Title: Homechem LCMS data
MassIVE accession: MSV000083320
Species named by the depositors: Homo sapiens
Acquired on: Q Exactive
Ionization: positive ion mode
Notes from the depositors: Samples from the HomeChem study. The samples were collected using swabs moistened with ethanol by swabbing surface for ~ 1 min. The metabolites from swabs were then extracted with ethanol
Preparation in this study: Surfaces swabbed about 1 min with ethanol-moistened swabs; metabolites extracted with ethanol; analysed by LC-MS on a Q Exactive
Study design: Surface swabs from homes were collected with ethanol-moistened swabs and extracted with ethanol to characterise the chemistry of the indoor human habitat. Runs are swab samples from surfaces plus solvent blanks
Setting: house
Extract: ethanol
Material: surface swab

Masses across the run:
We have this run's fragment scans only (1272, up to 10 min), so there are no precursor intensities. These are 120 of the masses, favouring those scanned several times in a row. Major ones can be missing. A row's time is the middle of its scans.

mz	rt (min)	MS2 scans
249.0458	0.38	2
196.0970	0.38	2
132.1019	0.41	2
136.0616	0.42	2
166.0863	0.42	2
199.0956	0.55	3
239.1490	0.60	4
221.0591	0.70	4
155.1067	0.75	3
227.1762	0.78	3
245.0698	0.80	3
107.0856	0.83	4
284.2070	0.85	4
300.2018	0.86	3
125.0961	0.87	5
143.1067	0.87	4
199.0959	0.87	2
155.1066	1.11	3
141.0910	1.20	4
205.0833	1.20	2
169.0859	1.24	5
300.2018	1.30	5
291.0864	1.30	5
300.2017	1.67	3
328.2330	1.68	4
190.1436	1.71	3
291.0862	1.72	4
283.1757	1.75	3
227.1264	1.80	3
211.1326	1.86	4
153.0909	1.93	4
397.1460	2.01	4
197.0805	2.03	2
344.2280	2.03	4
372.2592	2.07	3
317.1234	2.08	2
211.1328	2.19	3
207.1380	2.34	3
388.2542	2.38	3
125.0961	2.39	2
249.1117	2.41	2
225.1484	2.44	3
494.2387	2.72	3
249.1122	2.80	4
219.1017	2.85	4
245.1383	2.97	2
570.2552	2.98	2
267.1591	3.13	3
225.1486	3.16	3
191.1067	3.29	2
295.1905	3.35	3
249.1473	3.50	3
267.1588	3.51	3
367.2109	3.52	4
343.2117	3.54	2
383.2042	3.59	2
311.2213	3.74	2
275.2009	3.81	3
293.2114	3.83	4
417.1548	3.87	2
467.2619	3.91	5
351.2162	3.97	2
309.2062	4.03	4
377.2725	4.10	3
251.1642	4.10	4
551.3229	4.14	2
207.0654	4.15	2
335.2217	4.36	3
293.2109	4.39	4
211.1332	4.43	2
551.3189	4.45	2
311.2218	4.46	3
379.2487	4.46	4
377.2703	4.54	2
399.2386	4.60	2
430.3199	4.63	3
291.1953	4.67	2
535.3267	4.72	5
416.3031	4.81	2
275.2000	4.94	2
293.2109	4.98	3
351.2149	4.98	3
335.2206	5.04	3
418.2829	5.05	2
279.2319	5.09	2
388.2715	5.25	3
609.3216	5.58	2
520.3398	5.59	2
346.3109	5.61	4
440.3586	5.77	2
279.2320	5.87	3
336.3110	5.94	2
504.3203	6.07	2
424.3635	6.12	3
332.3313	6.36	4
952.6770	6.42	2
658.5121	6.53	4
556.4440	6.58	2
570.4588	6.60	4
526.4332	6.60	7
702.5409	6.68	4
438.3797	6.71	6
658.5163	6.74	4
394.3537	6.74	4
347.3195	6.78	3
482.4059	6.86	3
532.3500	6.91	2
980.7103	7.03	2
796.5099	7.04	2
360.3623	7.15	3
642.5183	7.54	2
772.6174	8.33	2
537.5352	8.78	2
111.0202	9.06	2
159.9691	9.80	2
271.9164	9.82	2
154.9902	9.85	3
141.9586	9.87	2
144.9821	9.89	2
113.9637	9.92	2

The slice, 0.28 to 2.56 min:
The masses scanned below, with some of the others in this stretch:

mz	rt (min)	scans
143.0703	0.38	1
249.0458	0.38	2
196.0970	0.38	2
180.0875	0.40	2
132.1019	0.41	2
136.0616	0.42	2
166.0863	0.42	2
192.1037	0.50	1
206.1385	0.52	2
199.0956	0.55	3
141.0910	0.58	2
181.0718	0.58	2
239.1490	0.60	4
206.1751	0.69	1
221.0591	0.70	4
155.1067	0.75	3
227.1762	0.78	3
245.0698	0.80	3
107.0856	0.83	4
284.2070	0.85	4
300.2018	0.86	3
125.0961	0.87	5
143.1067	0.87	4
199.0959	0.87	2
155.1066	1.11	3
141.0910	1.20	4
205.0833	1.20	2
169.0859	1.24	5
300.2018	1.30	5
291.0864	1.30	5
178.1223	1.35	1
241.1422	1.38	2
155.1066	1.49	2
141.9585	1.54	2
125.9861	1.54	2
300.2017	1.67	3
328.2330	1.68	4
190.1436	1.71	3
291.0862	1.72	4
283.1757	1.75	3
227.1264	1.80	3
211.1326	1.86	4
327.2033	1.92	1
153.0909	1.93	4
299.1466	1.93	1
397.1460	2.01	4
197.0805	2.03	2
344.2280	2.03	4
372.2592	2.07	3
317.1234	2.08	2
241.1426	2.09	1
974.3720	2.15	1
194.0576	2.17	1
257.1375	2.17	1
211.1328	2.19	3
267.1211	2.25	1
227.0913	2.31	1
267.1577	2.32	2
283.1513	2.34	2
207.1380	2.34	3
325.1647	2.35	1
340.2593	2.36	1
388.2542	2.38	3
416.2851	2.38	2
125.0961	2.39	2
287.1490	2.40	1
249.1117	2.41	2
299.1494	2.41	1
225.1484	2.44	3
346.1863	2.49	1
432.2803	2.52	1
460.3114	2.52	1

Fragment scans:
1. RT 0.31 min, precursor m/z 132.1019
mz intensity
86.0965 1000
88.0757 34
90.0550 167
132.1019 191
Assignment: Ion C6H14NO2+, likely [M+H]+ of C6H13NO2; structure open. Estimated probability 0.98. Class: Carboxylic acids and derivatives.
Fragment ions: 86.0965 = C5H12N+ (CH2O2 lost); 90.0550 = C3H8NO2+ (C3H6 lost); 132.1019 = C6H14NO2+ precursor
Candidates for C6H13NO2 [M+H]+, with the chance of each: Leucine, CC(C)CC(N)C(=O)O: 0.30; Isoleucine, CCC(C)C(N)C(=O)O: 0.05; N-(1-hydroxyethyl)-N-propylformamide, CCCN(C=O)C(C)O: 0.04; not listed: 0.61

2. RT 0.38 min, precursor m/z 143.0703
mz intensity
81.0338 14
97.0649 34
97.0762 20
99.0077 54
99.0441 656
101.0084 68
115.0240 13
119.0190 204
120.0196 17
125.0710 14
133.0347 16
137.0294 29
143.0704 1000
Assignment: Ion formula C7H11O3+; adduct and structure open. Estimated probability 0.95.
Fragment ions: 97.0649 = C6H9O+ (CH2O2 lost); 99.0077 = C4H3O3+ (C3H8 lost); 99.0441 = C5H7O2+ (C2H4O lost); 143.0704 = C7H11O3+ precursor

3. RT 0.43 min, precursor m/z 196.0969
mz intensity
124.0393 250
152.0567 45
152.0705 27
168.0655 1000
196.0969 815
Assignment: Ion C10H14NO3+, likely [M]+ of C10H14NO3; structure open. Estimated probability 0.84.
Fragment ions: 124.0393 = C6H6NO2+ (C4H8O lost); 168.0655 = C8H10NO3+ (C2H4 lost); 196.0969 = C10H14NO3+ precursor
Candidates for C10H14NO3 [M]+, with the chance of each: CCOC(=O)c1ccc[n+](CCO)c1 (in silico): 0.17; CCOC(=O)c1cc[n+](CCO)cc1 (in silico): 0.04; not listed: 0.79

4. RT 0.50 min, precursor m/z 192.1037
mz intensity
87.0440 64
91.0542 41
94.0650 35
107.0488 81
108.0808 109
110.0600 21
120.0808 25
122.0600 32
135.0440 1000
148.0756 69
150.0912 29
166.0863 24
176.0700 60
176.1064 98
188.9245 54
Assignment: Low-mass fragments fit 108.0808 C7H10N+, 87.0440 C4H7O2+. No formula scored well. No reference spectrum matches.

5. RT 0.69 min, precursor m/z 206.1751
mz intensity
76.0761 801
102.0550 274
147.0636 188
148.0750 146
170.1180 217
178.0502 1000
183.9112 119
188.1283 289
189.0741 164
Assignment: Best ion formula, uncertain: C10H24NO3+. This scan alone may not settle the call.

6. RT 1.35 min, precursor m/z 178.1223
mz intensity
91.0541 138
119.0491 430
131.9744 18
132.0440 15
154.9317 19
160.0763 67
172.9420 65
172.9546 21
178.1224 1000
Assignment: Ion formula C11H16NO+; adduct and structure open. This scan alone may not settle the call. Estimated probability 0.94.
Fragment ions: 91.0541 = C7H7+ (C4H9NO lost); 119.0491 = C8H7O+ (C3H9N lost); 178.1224 = C11H16NO+ precursor
Candidates for C11H16NO [M]+, with the chance of each: [(E)-2-(4-hydroxyphenyl)ethenyl]-trimethylazanium, C[N+](C)(C)C=Cc1ccc(O)cc1: 0.10; trimethyl(phenacyl)azanium, C[N+](C)(C)CC(=O)c1ccccc1: 0.08; trimethyl-(4-methylbenzoyl)azanium, Cc1ccc(C(=O)[N+](C)(C)C)cc1: 0.05; (2-formylphenyl)methyl-trimethylazanium, C[N+](C)(C)Cc1ccccc1C=O: 0.04; not listed: 0.73

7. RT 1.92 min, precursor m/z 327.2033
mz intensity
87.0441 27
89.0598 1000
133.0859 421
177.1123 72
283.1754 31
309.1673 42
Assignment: Low-mass fragments fit 133.0859 C6H13O3+, 89.0598 C4H9O2+. Commonly read as 133.0859 (polyethylene glycol unit), 89.0598 (polyethylene glycol unit), though other structures fit. Formula candidates: C15H27N4O4+, score 0.10. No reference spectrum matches.

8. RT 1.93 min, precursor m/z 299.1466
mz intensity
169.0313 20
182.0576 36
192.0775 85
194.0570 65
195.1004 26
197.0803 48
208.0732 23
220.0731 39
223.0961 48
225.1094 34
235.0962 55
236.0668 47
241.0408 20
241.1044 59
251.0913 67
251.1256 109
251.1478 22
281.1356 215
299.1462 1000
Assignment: Ion formula C13H24NaO6+; adduct and structure open. This scan alone may not settle the call.

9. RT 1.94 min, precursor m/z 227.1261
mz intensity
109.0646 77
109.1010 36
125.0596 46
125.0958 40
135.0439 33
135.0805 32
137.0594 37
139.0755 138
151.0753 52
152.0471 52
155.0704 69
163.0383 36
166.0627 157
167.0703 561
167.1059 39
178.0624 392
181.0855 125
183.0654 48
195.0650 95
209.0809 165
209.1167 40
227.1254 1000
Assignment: Mass differences fit C2H6O to 181.0855. Low-mass fragments fit 155.0704 C8H11O3+, 139.0755 C8H11O2+, 135.0805 C9H11O+, 125.0958 C8H13O+, 125.0596 C7H9O2+, 109.1010 C8H13+, 109.0646 C7H9O+. No formula scored well. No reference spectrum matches.

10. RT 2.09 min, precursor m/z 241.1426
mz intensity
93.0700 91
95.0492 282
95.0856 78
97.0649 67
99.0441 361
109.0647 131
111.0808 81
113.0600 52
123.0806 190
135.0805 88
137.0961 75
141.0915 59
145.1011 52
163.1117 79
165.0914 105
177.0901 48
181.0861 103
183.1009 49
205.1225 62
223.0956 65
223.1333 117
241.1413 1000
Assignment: Mass differences fit 2 H2O to 205.1225, C6H10O4 to 95.0856. Formula candidates: C13H21O4+, score 0.88. If C13H21O4+: fragment formulas: 223.1333 C13H19O3+, 205.1225 C13H17O2+, 183.1009 C10H15O3+, 181.0861 C10H13O3+, 177.0901 C11H13O2+, 165.0914 C10H13O2+, 163.1117 C11H15O+, 145.1011 C11H13+, 141.0915 C8H13O2+, 137.0961 C9H13O+, 135.0805 C9H11O+, 123.0806 C8H11O+, 113.0600 C6H9O2+, 111.0808 C7H11O+, 109.0647 C7H9O+, 99.0441 C5H7O2+, 97.0649 C6H9O+, 95.0856 C7H11+, 95.0492 C6H7O+, 93.0700 C7H9+. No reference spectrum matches.

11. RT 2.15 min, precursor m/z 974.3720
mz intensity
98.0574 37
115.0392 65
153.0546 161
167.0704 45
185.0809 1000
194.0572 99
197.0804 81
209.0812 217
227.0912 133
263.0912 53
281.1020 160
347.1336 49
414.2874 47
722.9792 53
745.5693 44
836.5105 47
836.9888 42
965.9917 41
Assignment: Best ion formula, uncertain: C40H64NO26+. Estimated probability 0.67.
Fragment ions: 115.0392 = C5H7O3+; 153.0546 = C8H9O3+; 167.0704 = C9H11O3+; 185.0809 = C9H13O4+; 197.0804 = C10H13O4+; 209.0812 = C11H13O4+; 227.0912 = C11H15O5+; 263.0912 = C14H15O5+; 281.1020 = C14H17O6+; 347.1336 = C15H23O9+

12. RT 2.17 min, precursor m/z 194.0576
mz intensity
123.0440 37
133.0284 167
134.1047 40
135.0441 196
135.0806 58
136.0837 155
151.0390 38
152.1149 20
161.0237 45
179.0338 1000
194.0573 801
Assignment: Likely calcium adduct ion: CaC4H14N2O4+. Estimated probability 0.63.

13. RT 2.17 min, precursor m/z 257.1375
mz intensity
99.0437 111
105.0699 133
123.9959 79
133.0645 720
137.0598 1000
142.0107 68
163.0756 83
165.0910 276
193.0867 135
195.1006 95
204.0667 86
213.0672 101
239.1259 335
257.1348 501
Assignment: [M+H]+ of C13H20O5; best candidate, uncertain: 2-[4-(3-Hydroxypropyl)-2-methoxyphenoxy]-1,3-propanediol, COc1cc(CCCO)ccc1OC(CO)CO. Estimated probability 0.64. Class: Phenol ethers.
Fragment ions: 99.0437 = C5H7O2+ (C8H14O3 lost); 105.0699 = C8H9+ (C5H12O5 lost); 133.0645 = C9H9O+; 137.0598 = C8H9O2+ (C5H12O3 lost); 163.0756 = C10H11O2+; 165.0910 = C10H13O2+ (C3H8O3 lost); 193.0867 = C11H13O3+
Candidates for C13H20O5 [M+H]+, with the chance of each: 2-[4-(3-Hydroxypropyl)-2-methoxyphenoxy]-1,3-propanediol, COc1cc(CCCO)ccc1OC(CO)CO: 0.64; not listed: 0.36

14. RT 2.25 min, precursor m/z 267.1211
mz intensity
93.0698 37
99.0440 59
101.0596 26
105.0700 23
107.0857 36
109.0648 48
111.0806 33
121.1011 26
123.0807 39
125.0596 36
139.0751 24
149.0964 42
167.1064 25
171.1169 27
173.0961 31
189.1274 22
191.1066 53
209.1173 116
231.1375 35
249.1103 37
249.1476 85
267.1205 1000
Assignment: Ion C12H20NaO5+, likely [M+Na]+ of C12H20O5; structure open. Estimated probability 0.86.
Fragment ions: 93.0698 = C7H9+ (C5H11NaO5 lost); 99.0440 = C5H7O2+ (C7H13NaO3 lost); 101.0596 = C5H9O2+ (C7H11NaO3 lost); 105.0700 = C8H9+; 107.0857 = C8H11+ (C4H9NaO5 lost); 109.0648 = C7H9O+ (C5H11NaO4 lost); 111.0806 = C7H11O+ (C5H9NaO4 lost); 121.1011 = C9H13+ (C3H7NaO5 lost); 123.0807 = C8H11O+ (C4H9NaO4 lost); 125.0596 = C7H9O2+ (C5H11NaO3 lost); 139.0751 = C8H11O2+ (C4H9NaO3 lost); 149.0964 = C10H13O+; 167.1064 = C10H15O2+ (C2H5NaO3 lost); 173.0961 = C12H13O+; 191.1066 = C12H15O2+; 209.1173 = C12H17O3+; 249.1103 = C12H18NaO4+ (H2O lost); 267.1205 = C12H20NaO5+ precursor

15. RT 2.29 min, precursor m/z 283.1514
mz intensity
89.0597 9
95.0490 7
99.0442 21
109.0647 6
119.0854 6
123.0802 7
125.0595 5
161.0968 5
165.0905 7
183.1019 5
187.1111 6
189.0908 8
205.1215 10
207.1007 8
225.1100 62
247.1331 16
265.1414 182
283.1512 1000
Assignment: Ion C13H24NaO5+, likely [M+Na]+ of C13H24O5; structure open. Estimated probability 0.79.
Fragment ions: 89.0597 = C4H9O2+ (C9H15NaO3 lost); 99.0442 = C5H7O2+ (C8H17NaO3 lost); 205.1215 = C13H17O2+; 225.1100 = C10H18NaO4+ (C3H6O lost); 265.1414 = C13H22NaO4+ (H2O lost); 283.1512 = C13H24NaO5+ precursor

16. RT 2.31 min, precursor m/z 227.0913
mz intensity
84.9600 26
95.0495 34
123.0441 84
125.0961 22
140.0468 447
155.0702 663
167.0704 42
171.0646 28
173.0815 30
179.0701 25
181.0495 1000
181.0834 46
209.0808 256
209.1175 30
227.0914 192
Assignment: [M+H]+ of C11H14O5; a weak lead is COc1cc(C(=O)CCO)cc(OC)c1O or something close to it. Estimated probability 0.50. Class: Organooxygen compounds.
Fragment ions: 123.0441 = C7H7O2+ (C4H8O3 lost); 140.0468 = C7H8O3+•; 155.0702 = C8H11O3+ (C3H4O2 lost); 167.0704 = C9H11O3+ (C2H4O2 lost); 181.0495 = C9H9O4+ (C2H6O lost); 209.0808 = C11H13O4+ (H2O lost); 227.0914 = C11H15O5+ precursor
Candidates for C11H14O5 [M+H]+, with the chance of each: COc1cc(C(=O)CCO)cc(OC)c1O: 0.40; not listed: 0.60

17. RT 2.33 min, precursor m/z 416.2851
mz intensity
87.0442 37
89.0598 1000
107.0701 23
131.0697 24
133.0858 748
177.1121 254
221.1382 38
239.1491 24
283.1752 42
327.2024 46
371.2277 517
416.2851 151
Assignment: Ion C18H42NO9+, likely [M+NH4]+ of C18H38O9; structure open. Estimated probability 0.84. Class: Organooxygen compounds.
Fragment ions: 89.0598 = C4H9O2+; 133.0858 = C6H13O3+; 177.1121 = C8H17O4+; 283.1752 = C12H27O7+ (C6H15NO2 lost); 327.2024 = C14H31O8+ (C4H11NO lost); 371.2277 = C16H35O9+ (C2H7N lost); 416.2851 = C18H42NO9+ precursor
Candidates for C18H38O9 [M+NH4]+, with the chance of each: 3,6,9,12,15,18,21,24-octaoxahexacosan-1-ol, CCOCCOCCOCCOCCOCCOCCOCCOCCO: 0.41; not listed: 0.59

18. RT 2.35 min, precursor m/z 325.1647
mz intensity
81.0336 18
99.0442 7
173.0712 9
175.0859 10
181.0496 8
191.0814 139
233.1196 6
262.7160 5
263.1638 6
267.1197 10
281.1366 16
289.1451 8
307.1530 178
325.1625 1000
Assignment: Reads as metal adduct ion. Estimated probability 0.65.

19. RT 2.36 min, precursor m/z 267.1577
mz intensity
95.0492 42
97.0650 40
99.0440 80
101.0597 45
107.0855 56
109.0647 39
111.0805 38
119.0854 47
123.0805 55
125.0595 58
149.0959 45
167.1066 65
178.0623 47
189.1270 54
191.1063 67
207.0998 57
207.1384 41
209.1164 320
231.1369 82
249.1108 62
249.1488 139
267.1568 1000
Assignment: Mass differences fit 2 H2O to 231.1369. Low-mass fragments fit 149.0959 C10H13O+, 125.0595 C7H9O2+, 123.0805 C8H11O+, 119.0854 C9H11+, 111.0805 C7H11O+, 109.0647 C7H9O+, 107.0855 C8H11+, 101.0597 C5H9O2+, 99.0440 C5H7O2+, 97.0650 C6H9O+, 95.0492 C6H7O+. No formula scored well. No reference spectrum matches.

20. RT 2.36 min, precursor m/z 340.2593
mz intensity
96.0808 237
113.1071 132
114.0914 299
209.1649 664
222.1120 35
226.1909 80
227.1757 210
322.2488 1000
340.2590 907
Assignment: Likely O=C1CCCCCNC(=O)CCCCCNC(=O)CCCCCN1 (C18H33N3O3, [M+H]+). Estimated probability 0.75. Class: Lactams.
Fragment ions: 96.0808 = C6H10N+; 113.1071 = C6H13N2+; 114.0914 = C6H12NO+; 209.1649 = C12H21N2O+ (C6H13NO2 lost); 226.1909 = C12H24N3O+ (C6H10O2 lost); 227.1757 = C12H23N2O2+ (C6H11NO lost); 322.2488 = C18H32N3O2+ (H2O lost); 340.2590 = C18H34N3O3+ precursor
Candidates for C18H33N3O3 [M+H]+, with the chance of each: O=C1CCCCCNC(=O)CCCCCNC(=O)CCCCCN1: 0.75; not listed: 0.25

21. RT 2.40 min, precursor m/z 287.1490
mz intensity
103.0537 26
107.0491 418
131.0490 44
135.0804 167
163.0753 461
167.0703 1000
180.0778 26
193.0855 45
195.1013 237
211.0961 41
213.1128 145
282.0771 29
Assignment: [M+H]+ of C14H22O6; best candidate, uncertain: COc1cc(CCCO)cc(OC)c1OC(CO)CO. Estimated probability 0.68. Class: Benzene and substituted derivatives.
Fragment ions: 107.0491 = C7H7O+ (C7H16O5 lost); 131.0490 = C9H7O+; 135.0804 = C9H11O+ (C5H12O5 lost); 167.0703 = C9H11O3+ (C5H12O3 lost); 193.0855 = C11H13O3+; 195.1013 = C11H15O3+ (C3H8O3 lost); 211.0961 = C11H15O4+ (C3H8O2 lost); 213.1128 = C11H17O4+ (C3H6O2 lost)
Candidates for C14H22O6 [M+H]+, with the chance of each: COc1cc(CCCO)cc(OC)c1OC(CO)CO: 0.68; not listed: 0.32

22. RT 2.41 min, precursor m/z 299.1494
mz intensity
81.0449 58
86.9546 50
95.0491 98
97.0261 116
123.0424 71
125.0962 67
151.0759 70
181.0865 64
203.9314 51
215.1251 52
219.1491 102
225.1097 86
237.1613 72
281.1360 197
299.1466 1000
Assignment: Best ion formula, uncertain: C13H24NaO6+. Estimated probability 0.52.
Fragment ions: 95.0491 = C6H7O+; 97.0261 = C3H6NaO2+; 123.0424 = C5H8NaO2+ (C8H16O4 lost); 125.0962 = C8H13O+ (C5H11NaO5 lost); 151.0759 = C9H11O2+; 181.0865 = C10H13O3+; 215.1251 = C9H20NaO4+ (C4H4O2 lost); 225.1097 = C10H18NaO4+ (C3H6O2 lost); 281.1360 = C13H22NaO5+ (H2O lost); 299.1466 = C13H24NaO6+ precursor

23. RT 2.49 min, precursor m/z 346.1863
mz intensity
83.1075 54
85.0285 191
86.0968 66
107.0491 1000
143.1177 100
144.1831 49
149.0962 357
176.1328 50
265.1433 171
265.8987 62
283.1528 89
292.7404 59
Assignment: [M+NH4]+ of C16H24O7; a weak lead is Rhododendrin, CC(CCc1ccc(O)cc1)OC1OC(CO)C(O)C(O)C1O or something close to it. Estimated probability 0.57.
Fragment ions: 85.0285 = C4H5O2+; 107.0491 = C7H7O+; 149.0962 = C10H13O+ (C6H15NO6 lost); 265.1433 = C15H21O4+

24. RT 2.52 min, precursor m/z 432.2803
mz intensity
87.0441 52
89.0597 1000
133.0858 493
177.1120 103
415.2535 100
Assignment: Likely Nonaethylene glycol, OCCOCCOCCOCCOCCOCCOCCOCCOCCO (C18H38O10, [M+NH4]+). Estimated probability 0.88. Class: Organooxygen compounds.
Fragment ions: 87.0441 = C4H7O2+; 89.0597 = C4H9O2+; 133.0858 = C6H13O3+; 177.1120 = C8H17O4+; 415.2535 = C18H39O10+ (NH3 lost)
Candidates for C18H38O10 [M+NH4]+, with the chance of each: Nonaethylene glycol, OCCOCCOCCOCCOCCOCCOCCOCCOCCO: 0.88; not listed: 0.12

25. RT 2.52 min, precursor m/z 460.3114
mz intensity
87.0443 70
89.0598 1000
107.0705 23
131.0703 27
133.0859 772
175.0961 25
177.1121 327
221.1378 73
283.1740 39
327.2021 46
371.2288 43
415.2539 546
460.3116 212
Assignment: [M+NH4]+ of C20H42O10; best candidate, uncertain: PEG-10EO, CCOCCOCCOCCOCCOCCOCCOCCOCCOCCO. Estimated probability 0.55. Class: Organooxygen compounds.
Fragment ions: 87.0443 = C4H7O2+; 89.0598 = C4H9O2+; 133.0859 = C6H13O3+; 177.1121 = C8H17O4+; 221.1378 = C10H21O5+; 327.2021 = C14H31O8+ (C6H15NO2 lost); 371.2288 = C16H35O9+ (C4H11NO lost); 415.2539 = C18H39O10+ (C2H7N lost); 460.3116 = C20H46NO10+ precursor
Candidates for C20H42O10 [M+NH4]+, with the chance of each: PEG-10EO, CCOCCOCCOCCOCCOCCOCCOCCOCCOCCO: 0.55; not listed: 0.45

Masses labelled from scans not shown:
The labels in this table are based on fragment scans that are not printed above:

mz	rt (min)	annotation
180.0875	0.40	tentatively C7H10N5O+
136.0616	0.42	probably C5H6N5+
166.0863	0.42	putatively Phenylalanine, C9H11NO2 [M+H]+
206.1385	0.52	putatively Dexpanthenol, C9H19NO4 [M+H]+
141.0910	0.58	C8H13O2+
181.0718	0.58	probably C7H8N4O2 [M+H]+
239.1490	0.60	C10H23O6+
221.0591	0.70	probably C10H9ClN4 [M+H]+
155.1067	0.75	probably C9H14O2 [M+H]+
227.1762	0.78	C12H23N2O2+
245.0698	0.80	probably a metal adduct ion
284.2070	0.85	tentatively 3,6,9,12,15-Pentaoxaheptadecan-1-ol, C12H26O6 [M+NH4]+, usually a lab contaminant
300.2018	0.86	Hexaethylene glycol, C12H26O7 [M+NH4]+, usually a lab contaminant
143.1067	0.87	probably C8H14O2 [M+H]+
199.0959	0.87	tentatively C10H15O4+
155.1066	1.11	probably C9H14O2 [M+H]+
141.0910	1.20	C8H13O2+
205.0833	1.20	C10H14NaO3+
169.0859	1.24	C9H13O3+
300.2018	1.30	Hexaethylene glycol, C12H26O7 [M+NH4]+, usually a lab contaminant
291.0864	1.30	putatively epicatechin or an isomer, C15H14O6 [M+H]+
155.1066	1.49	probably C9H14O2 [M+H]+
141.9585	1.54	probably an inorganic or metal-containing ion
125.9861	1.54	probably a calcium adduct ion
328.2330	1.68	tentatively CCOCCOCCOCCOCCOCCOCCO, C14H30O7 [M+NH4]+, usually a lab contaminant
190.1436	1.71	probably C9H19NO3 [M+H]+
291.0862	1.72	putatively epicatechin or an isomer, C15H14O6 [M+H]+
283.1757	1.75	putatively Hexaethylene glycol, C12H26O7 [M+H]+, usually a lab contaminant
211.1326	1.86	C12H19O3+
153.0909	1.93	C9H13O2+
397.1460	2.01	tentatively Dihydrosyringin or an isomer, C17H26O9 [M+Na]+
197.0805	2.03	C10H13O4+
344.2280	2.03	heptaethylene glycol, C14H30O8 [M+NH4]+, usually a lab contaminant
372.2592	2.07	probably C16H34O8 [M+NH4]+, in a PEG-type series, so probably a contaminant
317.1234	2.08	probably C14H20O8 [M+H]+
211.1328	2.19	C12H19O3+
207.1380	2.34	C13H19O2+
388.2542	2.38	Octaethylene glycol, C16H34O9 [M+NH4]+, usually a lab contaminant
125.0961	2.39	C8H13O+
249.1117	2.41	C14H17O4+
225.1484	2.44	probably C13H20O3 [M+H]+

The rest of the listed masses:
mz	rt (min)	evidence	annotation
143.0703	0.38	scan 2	C7H11O3+
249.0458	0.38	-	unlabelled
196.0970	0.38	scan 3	probably C10H14NO3 [M]+
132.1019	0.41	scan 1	probably C6H13NO2 [M+H]+
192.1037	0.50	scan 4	unlabelled
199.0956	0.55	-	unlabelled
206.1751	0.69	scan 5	tentatively C10H24NO3+
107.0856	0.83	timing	probably [M+H-2H2O]+ of the molecule that gives 143.1067 (C8H14O2)
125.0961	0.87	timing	probably [M+H-H2O]+ of the molecule that gives 143.1067 (C8H14O2)
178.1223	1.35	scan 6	probably C11H16NO+
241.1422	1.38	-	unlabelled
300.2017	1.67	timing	probably [M+NH4]+ of the molecule that gives 283.1757 (putatively Hexaethylene glycol), usually a lab contaminant
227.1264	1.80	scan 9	unlabelled
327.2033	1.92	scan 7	unlabelled
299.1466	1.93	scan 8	probably C13H24NaO6+
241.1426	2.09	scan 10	unlabelled
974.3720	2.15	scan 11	tentatively C40H64NO26+
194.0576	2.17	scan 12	probably a calcium adduct ion
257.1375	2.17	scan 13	tentatively 2-[4-(3-Hydroxypropyl)-2-methoxyphenoxy]-1,3-propanediol, C13H20O5 [M+H]+
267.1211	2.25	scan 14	probably C12H20O5 [M+Na]+
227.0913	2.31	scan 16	tentatively COc1cc(C(=O)CCO)cc(OC)c1O or an isomer, C11H14O5 [M+H]+
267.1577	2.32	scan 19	unlabelled
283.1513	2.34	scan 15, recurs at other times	probably C13H24O5 [M+Na]+ (perhaps background, or a peak's tail)
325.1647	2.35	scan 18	probably a metal adduct ion
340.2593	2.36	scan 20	likely O=C1CCCCCNC(=O)CCCCCNC(=O)CCCCCN1, C18H33N3O3 [M+H]+, usually a lab contaminant
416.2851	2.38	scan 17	probably C18H38O9 [M+NH4]+, in a PEG-type series, so probably a contaminant
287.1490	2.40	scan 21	tentatively COc1cc(CCCO)cc(OC)c1OC(CO)CO, C14H22O6 [M+H]+
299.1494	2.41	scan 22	tentatively C13H24NaO6+
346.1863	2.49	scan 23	tentatively Rhododendrin or an isomer, C16H24O7 [M+NH4]+
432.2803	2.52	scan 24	likely Nonaethylene glycol, C18H38O10 [M+NH4]+, usually a lab contaminant
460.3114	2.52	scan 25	tentatively PEG-10EO, C20H42O10 [M+NH4]+, usually a lab contaminant

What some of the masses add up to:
- At 0.87 min, 3 masses probably come from one molecule, C8H14O2: 143.1067 [M+H]+, 125.0961 [M+H-H2O]+ and 107.0856 [M+H-2H2O]+.
- At 1.75 min, 2 masses probably come from one molecule, putatively Hexaethylene glycol (C12H26O7), usually a lab contaminant: 283.1757 [M+H]+ and 300.2017 [M+NH4]+.